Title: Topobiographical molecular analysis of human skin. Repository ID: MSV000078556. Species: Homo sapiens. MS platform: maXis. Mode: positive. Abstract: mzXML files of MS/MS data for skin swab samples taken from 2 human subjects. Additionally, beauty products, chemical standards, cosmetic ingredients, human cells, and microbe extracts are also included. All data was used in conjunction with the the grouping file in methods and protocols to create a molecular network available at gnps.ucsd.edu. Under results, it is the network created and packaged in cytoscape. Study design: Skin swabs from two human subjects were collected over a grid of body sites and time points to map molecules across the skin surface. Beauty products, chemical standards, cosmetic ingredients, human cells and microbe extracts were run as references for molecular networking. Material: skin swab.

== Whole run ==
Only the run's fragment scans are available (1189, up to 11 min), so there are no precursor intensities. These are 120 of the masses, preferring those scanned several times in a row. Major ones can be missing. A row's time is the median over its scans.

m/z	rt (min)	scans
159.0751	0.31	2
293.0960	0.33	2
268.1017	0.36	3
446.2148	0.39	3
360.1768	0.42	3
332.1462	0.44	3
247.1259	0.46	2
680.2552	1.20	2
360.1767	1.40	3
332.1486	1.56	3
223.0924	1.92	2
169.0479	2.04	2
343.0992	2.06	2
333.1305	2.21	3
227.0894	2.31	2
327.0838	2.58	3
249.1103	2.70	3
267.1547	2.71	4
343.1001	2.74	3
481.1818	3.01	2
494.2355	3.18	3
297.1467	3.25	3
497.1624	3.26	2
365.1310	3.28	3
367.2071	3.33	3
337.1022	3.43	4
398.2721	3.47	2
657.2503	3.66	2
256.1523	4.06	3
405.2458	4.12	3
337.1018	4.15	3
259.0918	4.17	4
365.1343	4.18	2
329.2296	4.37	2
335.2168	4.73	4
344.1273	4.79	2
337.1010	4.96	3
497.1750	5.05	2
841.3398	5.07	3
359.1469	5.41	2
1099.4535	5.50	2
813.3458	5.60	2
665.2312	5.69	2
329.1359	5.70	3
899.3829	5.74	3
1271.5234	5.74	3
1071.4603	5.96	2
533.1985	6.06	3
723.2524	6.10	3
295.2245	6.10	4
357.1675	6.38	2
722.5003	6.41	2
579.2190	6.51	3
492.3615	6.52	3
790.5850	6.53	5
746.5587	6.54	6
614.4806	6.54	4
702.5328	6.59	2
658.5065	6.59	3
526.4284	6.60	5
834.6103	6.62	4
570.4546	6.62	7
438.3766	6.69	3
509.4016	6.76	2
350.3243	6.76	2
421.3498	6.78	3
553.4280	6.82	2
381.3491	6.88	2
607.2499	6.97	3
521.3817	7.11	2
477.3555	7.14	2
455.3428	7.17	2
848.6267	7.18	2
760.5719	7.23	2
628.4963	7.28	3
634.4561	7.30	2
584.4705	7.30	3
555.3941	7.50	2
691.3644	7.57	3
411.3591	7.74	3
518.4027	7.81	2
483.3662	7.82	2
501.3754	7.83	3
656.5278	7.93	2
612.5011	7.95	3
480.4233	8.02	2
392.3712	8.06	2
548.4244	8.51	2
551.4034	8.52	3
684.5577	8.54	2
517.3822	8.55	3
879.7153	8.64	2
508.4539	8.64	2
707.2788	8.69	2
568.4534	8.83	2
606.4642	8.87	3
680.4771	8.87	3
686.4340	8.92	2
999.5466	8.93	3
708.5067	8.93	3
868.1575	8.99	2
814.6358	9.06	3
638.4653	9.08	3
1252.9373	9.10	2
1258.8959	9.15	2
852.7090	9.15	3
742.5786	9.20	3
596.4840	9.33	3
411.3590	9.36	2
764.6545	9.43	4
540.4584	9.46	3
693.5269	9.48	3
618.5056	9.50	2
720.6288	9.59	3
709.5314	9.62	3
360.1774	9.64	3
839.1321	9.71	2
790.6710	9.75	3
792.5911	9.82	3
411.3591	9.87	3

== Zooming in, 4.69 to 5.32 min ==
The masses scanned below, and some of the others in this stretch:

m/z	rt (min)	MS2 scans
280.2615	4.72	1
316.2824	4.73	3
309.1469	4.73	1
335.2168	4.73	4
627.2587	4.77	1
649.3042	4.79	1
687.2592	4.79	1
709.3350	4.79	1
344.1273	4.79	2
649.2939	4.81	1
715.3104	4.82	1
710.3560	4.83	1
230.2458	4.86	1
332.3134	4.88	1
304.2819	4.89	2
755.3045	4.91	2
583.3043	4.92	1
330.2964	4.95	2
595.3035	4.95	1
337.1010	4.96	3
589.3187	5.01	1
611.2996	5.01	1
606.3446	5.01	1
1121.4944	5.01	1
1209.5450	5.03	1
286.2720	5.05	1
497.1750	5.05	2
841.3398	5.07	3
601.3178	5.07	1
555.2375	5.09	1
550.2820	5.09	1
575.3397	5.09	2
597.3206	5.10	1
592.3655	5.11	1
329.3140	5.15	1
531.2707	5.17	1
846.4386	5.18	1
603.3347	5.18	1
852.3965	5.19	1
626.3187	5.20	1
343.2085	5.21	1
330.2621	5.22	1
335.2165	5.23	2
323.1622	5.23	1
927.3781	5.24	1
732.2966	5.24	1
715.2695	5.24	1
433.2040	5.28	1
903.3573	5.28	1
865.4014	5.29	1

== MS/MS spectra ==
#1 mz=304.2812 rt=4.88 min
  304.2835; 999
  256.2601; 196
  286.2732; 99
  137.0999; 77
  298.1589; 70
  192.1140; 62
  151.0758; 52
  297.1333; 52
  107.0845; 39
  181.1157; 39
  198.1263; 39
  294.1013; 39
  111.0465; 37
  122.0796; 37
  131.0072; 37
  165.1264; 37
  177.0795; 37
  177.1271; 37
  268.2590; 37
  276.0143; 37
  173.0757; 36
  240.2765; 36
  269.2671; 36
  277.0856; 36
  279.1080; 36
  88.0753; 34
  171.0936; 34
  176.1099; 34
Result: Ion formula probably C17H38NO3+. A better scan would help confirm this.

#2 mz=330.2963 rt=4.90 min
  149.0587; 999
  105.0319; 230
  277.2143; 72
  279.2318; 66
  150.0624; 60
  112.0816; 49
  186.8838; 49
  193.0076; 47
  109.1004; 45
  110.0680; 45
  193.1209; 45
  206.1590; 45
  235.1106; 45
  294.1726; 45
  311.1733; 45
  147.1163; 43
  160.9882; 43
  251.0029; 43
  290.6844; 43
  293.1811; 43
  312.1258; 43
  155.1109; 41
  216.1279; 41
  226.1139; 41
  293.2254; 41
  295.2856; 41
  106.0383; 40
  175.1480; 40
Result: Ion formula probably C19H40NO3+. A better scan would help confirm this.

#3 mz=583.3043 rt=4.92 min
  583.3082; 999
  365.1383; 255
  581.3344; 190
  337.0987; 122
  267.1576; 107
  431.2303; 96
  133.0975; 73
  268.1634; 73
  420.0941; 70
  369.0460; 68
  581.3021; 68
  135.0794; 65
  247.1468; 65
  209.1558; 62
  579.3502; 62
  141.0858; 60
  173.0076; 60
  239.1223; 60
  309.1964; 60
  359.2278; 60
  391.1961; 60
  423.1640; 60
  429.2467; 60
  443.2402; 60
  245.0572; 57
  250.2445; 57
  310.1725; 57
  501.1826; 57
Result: Ion formula probably C28H48NaO11+.
Peaks:
135.0794 C9H11O+
173.0076 C6H5O6+
239.1223 C11H20NaO4+
423.1640 C19H28NaO9+
431.2303 C21H35O9+
443.2402 C26H35O6+
583.3082 C28H48NaO11+ (precursor)

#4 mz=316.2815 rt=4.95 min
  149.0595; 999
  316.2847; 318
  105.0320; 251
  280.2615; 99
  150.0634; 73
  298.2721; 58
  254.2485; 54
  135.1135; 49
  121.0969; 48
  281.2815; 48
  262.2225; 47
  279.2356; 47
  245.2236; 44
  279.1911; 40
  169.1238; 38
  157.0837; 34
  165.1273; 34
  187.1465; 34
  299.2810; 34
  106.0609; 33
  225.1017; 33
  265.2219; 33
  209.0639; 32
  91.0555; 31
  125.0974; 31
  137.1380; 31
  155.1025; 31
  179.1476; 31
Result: Ion formula probably C18H38NO3+. A better scan would help confirm this.

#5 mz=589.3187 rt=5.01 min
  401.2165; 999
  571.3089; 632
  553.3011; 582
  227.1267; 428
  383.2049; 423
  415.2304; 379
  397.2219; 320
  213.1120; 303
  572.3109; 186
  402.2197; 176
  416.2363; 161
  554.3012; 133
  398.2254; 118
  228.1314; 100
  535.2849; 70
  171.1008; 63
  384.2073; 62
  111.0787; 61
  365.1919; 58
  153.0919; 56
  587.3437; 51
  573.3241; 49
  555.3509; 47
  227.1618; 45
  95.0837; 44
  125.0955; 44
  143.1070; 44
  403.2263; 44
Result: Ion formula probably C29H49O12+.
Peaks:
95.0837 C7H11+
111.0787 C7H11O+
125.0955 C8H13O+
143.1070 C8H15O2+
153.0919 C9H13O2+
171.1008 C9H15O3+
213.1120 C11H17O4+
227.1267 C12H19O4+
227.1618 C13H23O3+
365.1919 C20H29O6+
383.2049 C20H31O7+
397.2219 C21H33O7+
401.2165 C20H33O8+
403.2263 C20H35O8+
415.2304 C21H35O8+
535.2849 C29H43O9+ (loss of 3 H2O)
553.3011 C29H45O10+ (loss of 2 H2O)
571.3089 C29H47O11+ (loss of H2O)

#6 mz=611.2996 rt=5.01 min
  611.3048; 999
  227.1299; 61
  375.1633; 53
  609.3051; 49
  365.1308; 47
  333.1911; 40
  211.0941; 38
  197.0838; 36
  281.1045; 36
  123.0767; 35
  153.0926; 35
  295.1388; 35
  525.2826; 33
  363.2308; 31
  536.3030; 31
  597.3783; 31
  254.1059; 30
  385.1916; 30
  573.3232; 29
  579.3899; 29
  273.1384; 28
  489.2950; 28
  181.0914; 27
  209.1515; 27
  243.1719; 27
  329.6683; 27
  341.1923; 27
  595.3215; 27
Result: Ion formula probably C29H48NaO12+. Another ion of the same compound would help confirm this.

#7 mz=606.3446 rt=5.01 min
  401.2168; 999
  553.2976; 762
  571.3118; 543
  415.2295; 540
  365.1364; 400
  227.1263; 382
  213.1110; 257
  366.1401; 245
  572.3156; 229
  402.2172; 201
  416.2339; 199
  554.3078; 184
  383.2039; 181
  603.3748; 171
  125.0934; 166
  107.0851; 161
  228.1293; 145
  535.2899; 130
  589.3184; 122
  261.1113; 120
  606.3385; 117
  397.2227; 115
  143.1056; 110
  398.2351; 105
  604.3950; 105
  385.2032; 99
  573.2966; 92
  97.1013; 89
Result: Ion formula probably C29H52NO12+.
Peaks:
97.1013 C7H13+
107.0851 C8H11+
143.1056 C8H15O2+
213.1110 C11H17O4+
227.1263 C12H19O4+
261.1113 C15H17O4+
366.1401 C14H24NO10+
383.2039 C20H31O7+
385.2032 C16H33O10+
397.2227 C21H33O7+
398.2351 C17H36NO9+
401.2168 C20H33O8+
415.2295 C21H35O8+
535.2899 C29H43O9+
553.2976 C29H45O10+ (loss of 2 H2O + NH3)
571.3118 C29H47O11+ (loss of H2O + NH3)
589.3184 C29H49O12+ (loss of NH3)
606.3385 C29H52NO12+ (precursor)

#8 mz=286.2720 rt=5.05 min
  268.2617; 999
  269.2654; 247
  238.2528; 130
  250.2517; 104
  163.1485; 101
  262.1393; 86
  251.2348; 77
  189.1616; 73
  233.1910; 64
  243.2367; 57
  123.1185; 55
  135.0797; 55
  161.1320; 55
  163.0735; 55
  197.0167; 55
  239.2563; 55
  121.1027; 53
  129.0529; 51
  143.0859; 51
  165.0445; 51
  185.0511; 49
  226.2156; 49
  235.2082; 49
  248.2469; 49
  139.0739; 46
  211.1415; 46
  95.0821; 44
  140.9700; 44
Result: Ion C17H36NO2+, likely [M+H]+ of C17H35NO2; structure open.
Peaks:
226.2156 C14H28NO+ (loss of C3H8O)
238.2528 C16H32N+ (loss of CH4O2)
250.2517 C17H32N+ (loss of 2 H2O)
251.2348 C17H31O+ (loss of H2O + NH3)
268.2617 C17H34NO+ (loss of H2O)

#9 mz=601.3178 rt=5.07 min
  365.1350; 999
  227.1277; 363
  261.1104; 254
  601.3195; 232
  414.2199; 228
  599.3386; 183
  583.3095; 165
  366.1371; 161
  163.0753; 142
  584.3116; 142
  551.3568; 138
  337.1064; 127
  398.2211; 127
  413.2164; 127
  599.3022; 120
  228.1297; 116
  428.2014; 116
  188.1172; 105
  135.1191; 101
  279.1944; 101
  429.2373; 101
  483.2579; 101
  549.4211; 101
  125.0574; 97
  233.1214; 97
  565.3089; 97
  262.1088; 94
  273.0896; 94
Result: Ion formula probably C30H49O12+. A better scan would help confirm this.

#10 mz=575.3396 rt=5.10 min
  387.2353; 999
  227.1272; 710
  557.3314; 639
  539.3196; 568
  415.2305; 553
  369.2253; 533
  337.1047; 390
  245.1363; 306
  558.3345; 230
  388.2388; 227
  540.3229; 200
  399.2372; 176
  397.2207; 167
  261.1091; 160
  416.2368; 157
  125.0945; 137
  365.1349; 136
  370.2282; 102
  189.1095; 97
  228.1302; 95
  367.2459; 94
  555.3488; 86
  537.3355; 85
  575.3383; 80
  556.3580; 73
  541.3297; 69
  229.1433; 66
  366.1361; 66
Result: Ion formula probably C29H51O11+.
Peaks:
125.0945 C8H13O+
189.1095 C9H17O4+
227.1272 C12H19O4+
229.1433 C12H21O4+
245.1363 C12H21O5+
261.1091 C15H17O4+
367.2459 C21H35O5+
369.2253 C20H33O6+
387.2353 C20H35O7+
397.2207 C21H33O7+
399.2372 C21H35O7+
415.2305 C21H35O8+
539.3196 C29H47O9+ (loss of 2 H2O)
557.3314 C29H49O10+ (loss of H2O)
575.3383 C29H51O11+ (precursor)

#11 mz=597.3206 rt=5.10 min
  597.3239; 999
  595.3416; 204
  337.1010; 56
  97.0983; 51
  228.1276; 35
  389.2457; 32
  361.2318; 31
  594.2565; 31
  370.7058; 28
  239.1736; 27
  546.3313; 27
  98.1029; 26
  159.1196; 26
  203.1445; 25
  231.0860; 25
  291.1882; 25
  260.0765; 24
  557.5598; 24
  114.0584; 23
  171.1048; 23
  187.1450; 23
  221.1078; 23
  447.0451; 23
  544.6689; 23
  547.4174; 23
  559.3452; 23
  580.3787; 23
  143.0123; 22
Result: Composition C29H50NaO11+; not identified further. Another ion of the same compound would help confirm this.

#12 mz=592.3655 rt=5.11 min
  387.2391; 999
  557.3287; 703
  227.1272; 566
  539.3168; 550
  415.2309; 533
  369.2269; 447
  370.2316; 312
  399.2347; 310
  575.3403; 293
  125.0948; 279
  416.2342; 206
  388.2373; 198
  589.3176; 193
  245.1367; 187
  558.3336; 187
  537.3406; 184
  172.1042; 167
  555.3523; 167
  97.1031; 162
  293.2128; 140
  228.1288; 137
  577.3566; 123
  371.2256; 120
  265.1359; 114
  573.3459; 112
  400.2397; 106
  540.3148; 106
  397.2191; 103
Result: Ion formula probably C29H54NO11+.
Peaks:
125.0948 C8H13O+
227.1272 C12H19O4+
245.1367 C12H21O5+
369.2269 C20H33O6+
371.2256 C16H35O9+
387.2391 C20H35O7+
399.2347 C21H35O7+
415.2309 C21H35O8+
539.3168 C29H47O9+ (loss of 2 H2O + NH3)
540.3148 C28H46NO9+
557.3287 C29H49O10+ (loss of H2O + NH3)
575.3403 C29H51O11+ (loss of NH3)

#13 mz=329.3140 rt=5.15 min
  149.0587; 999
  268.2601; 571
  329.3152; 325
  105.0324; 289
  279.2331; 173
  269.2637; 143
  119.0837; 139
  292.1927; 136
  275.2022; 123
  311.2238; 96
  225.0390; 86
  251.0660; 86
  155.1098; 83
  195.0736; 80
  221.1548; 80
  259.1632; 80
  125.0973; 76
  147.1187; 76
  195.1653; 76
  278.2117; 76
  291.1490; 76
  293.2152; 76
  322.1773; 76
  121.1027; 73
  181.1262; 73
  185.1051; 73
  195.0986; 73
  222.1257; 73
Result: Ion formula probably C19H41N2O2+. A better scan would help confirm this.

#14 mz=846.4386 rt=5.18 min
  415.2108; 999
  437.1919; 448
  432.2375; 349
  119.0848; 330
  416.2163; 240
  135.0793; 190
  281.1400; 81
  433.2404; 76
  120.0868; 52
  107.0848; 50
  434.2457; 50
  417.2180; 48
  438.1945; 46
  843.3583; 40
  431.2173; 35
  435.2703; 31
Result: Ion formula probably C48H64NO12+. Another ion of the same compound would help confirm this.
Peaks:
107.0848 C8H11+
119.0848 C9H11+
135.0793 C9H11O+
434.2457 C31H32NO+

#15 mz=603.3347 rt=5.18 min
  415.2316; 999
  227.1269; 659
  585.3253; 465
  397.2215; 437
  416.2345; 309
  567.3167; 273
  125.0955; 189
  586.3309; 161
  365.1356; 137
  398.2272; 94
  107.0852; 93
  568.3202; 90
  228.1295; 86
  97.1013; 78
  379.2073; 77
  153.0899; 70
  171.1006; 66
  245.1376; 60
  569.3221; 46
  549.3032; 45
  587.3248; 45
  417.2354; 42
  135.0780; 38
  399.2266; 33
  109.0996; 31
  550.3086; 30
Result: Ion formula probably C30H51O12+.
Peaks:
97.1013 C7H13+
107.0852 C8H11+
125.0955 C8H13O+
153.0899 C9H13O2+
171.1006 C9H15O3+
227.1269 C12H19O4+
245.1376 C12H21O5+
379.2073 C21H31O6+
397.2215 C21H33O7+
415.2316 C21H35O8+
549.3032 C30H45O9+ (loss of 3 H2O)
567.3167 C30H47O10+ (loss of 2 H2O)
585.3253 C30H49O11+ (loss of H2O)

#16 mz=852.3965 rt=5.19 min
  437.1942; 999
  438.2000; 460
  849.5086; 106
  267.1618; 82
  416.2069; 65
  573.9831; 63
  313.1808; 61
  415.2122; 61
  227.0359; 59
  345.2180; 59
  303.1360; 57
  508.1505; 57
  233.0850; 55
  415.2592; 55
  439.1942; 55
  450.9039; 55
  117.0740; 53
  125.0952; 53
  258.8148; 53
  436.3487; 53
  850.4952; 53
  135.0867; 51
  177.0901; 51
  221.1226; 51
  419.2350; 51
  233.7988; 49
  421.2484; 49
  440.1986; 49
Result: Ion formula probably C48H60NaO12+. The selected precursor is its M+1 isotope peak.

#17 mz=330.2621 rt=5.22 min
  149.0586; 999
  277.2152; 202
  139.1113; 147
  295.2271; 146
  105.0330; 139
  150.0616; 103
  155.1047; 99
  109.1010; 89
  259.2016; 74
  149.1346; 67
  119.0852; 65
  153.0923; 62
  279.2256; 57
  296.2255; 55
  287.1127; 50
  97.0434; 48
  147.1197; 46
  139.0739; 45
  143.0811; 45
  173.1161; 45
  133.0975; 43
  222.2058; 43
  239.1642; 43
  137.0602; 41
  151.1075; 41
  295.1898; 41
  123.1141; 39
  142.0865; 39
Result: Ion formula probably C18H36NO4+.
Peaks:
105.0330 C7H5O+
109.1010 C8H13+
119.0852 C9H11+
137.0602 C8H9O2+
139.0739 C8H11O2+
139.1113 C9H15O+
149.0586 C9H9O2+
155.1047 C9H15O2+
173.1161 C9H17O3+
259.2016 C18H27O+
277.2152 C18H29O2+ (loss of 2 H2O + NH3)
295.2271 C18H31O3+ (loss of H2O + NH3)

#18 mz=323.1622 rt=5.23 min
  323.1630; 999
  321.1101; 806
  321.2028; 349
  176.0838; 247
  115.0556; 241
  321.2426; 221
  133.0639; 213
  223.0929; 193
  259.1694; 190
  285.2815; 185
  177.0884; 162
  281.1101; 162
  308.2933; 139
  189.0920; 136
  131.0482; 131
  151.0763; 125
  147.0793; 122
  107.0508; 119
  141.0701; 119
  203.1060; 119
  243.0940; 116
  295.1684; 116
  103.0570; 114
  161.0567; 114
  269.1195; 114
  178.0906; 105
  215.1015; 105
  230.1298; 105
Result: Ion formula probably C21H23O3+. A better scan would help confirm this.

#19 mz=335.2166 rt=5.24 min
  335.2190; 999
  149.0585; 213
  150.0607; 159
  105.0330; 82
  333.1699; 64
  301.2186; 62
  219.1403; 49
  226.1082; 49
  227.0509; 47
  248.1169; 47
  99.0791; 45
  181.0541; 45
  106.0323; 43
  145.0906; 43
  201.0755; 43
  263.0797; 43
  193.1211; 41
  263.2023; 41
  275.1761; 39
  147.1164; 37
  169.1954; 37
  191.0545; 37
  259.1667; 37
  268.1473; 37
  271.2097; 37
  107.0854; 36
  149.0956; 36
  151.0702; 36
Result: Ion formula probably C18H32NaO4+. Another ion of the same compound would help confirm this.

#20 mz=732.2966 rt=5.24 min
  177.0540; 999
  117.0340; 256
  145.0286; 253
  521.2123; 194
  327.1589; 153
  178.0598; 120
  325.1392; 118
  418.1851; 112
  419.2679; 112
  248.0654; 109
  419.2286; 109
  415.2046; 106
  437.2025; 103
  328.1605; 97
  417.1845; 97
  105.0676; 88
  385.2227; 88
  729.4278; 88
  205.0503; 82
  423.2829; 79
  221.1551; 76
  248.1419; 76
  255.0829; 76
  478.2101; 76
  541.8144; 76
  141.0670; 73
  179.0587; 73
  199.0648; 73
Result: Ion formula probably C40H46NO12+. Another ion of the same compound would help confirm this.
Peaks:
105.0676 C8H9+
117.0340 C8H5O+
145.0286 C9H5O2+
177.0540 C10H9O3+
205.0503 C11H9O4+
248.1419 C18H18N+
255.0829 C12H15O6+
325.1392 C20H21O4+
327.1589 C20H23O4+
328.1605 C12H26NO9+
419.2679 C32H35+
423.2829 C28H39O3+

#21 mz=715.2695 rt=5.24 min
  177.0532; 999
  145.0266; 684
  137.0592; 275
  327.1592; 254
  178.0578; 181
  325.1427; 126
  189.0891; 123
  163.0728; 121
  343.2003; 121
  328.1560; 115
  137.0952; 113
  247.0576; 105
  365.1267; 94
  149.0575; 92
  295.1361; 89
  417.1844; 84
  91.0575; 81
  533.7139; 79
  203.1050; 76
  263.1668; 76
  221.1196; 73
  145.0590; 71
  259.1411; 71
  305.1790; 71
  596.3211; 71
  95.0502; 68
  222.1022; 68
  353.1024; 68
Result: [M+H]+ of C40H42O12; best candidate, uncertain: COc1cc(C=CC(=O)OCC(Cc2ccc(O)c(OC)c2)C(COC(=O)C=Cc2ccc(O)c(OC)c2)Cc2ccc(O)c(OC)c2)ccc1O. A better scan would help confirm this.
Peaks:
95.0502 C6H7O+
137.0592 C8H9O2+
137.0952 C9H13O+
145.0266 C9H5O2+
149.0575 C9H9O2+
163.0728 C10H11O2+
177.0532 C10H9O3+
189.0891 C12H13O2+
203.1050 C13H15O2+
247.0576 C13H11O5+
295.1361 C12H23O8+
325.1427 C20H21O4+
343.2003 C25H27O+
365.1267 C29H17+
Ranked candidates for C40H42O12 [M+H]+:
COc1cc(C=CC(=O)OCC(Cc2ccc(O)c(OC)c2)C(COC(=O)C=Cc2ccc(O)c(OC)c2)Cc2ccc(O)c(OC)c2)ccc1O: 0.50
COc1ccc(C=CC(=O)OCC(Cc2ccc(O)c(OC)c2)C(COC(=O)C=Cc2ccc(O)c(OC)c2)Cc2ccc(O)c(OC)c2)cc1O: 0.03
other: 0.47

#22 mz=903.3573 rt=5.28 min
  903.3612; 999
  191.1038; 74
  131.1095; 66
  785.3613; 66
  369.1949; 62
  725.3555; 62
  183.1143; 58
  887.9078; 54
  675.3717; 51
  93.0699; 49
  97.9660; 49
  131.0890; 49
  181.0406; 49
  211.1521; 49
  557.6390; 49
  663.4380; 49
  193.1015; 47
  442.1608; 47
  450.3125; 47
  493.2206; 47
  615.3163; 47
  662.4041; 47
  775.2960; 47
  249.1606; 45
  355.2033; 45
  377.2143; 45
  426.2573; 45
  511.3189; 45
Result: Ion C40H64KO20+, likely [M+K]+ of C40H64O20; structure open. Another ion of the same compound would help confirm this.
Peaks:
93.0699 C7H9+
181.0406 C11H10K+
191.1038 C12H15O2+
193.1015 C15H13+
369.1949 C25H30K+
377.2143 C18H33O8+
903.3612 C40H64KO20+ (precursor)

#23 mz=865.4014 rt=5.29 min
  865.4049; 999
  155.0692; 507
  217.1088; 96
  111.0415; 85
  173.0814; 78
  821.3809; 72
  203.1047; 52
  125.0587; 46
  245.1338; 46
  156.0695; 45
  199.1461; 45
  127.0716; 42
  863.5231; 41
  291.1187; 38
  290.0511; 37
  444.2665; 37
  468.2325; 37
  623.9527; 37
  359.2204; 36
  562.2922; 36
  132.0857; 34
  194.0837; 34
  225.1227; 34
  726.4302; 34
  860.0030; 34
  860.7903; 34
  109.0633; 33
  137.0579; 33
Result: Elutes with scan 22, and together they fit one molecule, C40H64O20, as [M+K]+ there and [M+H]+ here. That would make the ion C40H65O20+.
Peaks:
109.0633 C7H9O+
111.0415 C6H7O2+
125.0587 C7H9O2+
137.0579 C8H9O2+
155.0692 C8H11O3+
173.0814 C8H13O4+
199.1461 C15H19+
203.1047 C13H15O2+
245.1338 C19H17+
359.2204 C22H31O4+
821.3809 C38H61O19+ (loss of C2H4O)
865.4049 C40H65O20+ (precursor)

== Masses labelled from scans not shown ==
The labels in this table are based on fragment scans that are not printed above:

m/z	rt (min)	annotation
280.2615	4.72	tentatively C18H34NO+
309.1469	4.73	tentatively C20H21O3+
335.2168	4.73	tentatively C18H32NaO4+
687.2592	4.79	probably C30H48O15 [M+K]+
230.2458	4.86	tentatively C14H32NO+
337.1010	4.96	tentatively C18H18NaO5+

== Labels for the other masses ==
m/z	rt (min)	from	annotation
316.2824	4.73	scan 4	tentatively C18H38NO3+
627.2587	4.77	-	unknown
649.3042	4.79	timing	probably [M+H]+ of the molecule that gives 687.2592 (C30H48O15)
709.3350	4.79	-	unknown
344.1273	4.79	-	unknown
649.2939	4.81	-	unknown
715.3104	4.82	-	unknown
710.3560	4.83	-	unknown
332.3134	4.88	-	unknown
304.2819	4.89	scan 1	tentatively C17H38NO3+
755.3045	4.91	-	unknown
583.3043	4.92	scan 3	tentatively C28H48NaO11+
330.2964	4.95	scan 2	tentatively C19H40NO3+
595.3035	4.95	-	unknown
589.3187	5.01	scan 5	tentatively C29H49O12+
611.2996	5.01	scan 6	tentatively C29H48NaO12+
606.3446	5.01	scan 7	tentatively C29H52NO12+
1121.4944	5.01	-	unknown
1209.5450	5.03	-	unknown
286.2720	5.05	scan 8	probably C17H35NO2 [M+H]+
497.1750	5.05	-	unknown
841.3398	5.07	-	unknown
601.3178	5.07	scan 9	tentatively C30H49O12+
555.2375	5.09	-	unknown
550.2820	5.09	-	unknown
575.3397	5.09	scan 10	tentatively C29H51O11+
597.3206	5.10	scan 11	probably C29H50NaO11+
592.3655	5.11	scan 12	tentatively C29H54NO11+
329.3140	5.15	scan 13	tentatively C19H41N2O2+
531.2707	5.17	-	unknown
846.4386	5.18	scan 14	tentatively C48H64NO12+
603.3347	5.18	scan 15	tentatively C30H51O12+
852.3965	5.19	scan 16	perhaps an isotope peak of C48H60NaO12+
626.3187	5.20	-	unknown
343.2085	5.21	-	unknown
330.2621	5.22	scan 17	tentatively C18H36NO4+
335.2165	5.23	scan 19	tentatively C18H32NaO4+
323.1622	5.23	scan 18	tentatively C21H23O3+
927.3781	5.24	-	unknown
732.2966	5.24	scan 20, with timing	probably [M+NH4]+ of the molecule that gives 715.2695 (C40H42O12)
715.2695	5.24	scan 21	tentatively COc1cc(C=CC(=O)OCC(Cc2ccc(O)c(OC)c2)C(COC(=O)C=Cc2ccc(O)c(OC)c2)Cc2ccc(O)c(OC)c2)ccc1O, C40H42O12 [M+H]+
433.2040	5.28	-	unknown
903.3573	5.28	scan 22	probably C40H64O20 [M+K]+
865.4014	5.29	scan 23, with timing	probably [M+H]+ of the molecule that gives 903.3573 (C40H64O20)

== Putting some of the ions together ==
- At 4.79 min, 2 masses probably come from one molecule, C30H48O15: 687.2592 [M+K]+ and 649.3042 [M+H]+.
- At 5.24 min, 2 masses probably come from one molecule, tentatively COc1cc(C=CC(=O)OCC(Cc2ccc(O)c(OC)c2)C(COC(=O)C=Cc2ccc(O)c(OC)c2)Cc2ccc(O)c(OC)c2)ccc1O (C40H42O12): 715.2695 [M+H]+ and 732.2966 [M+NH4]+.
- At 5.28 min, 2 masses probably come from one molecule, C40H64O20: 903.3573 [M+K]+ and 865.4014 [M+H]+.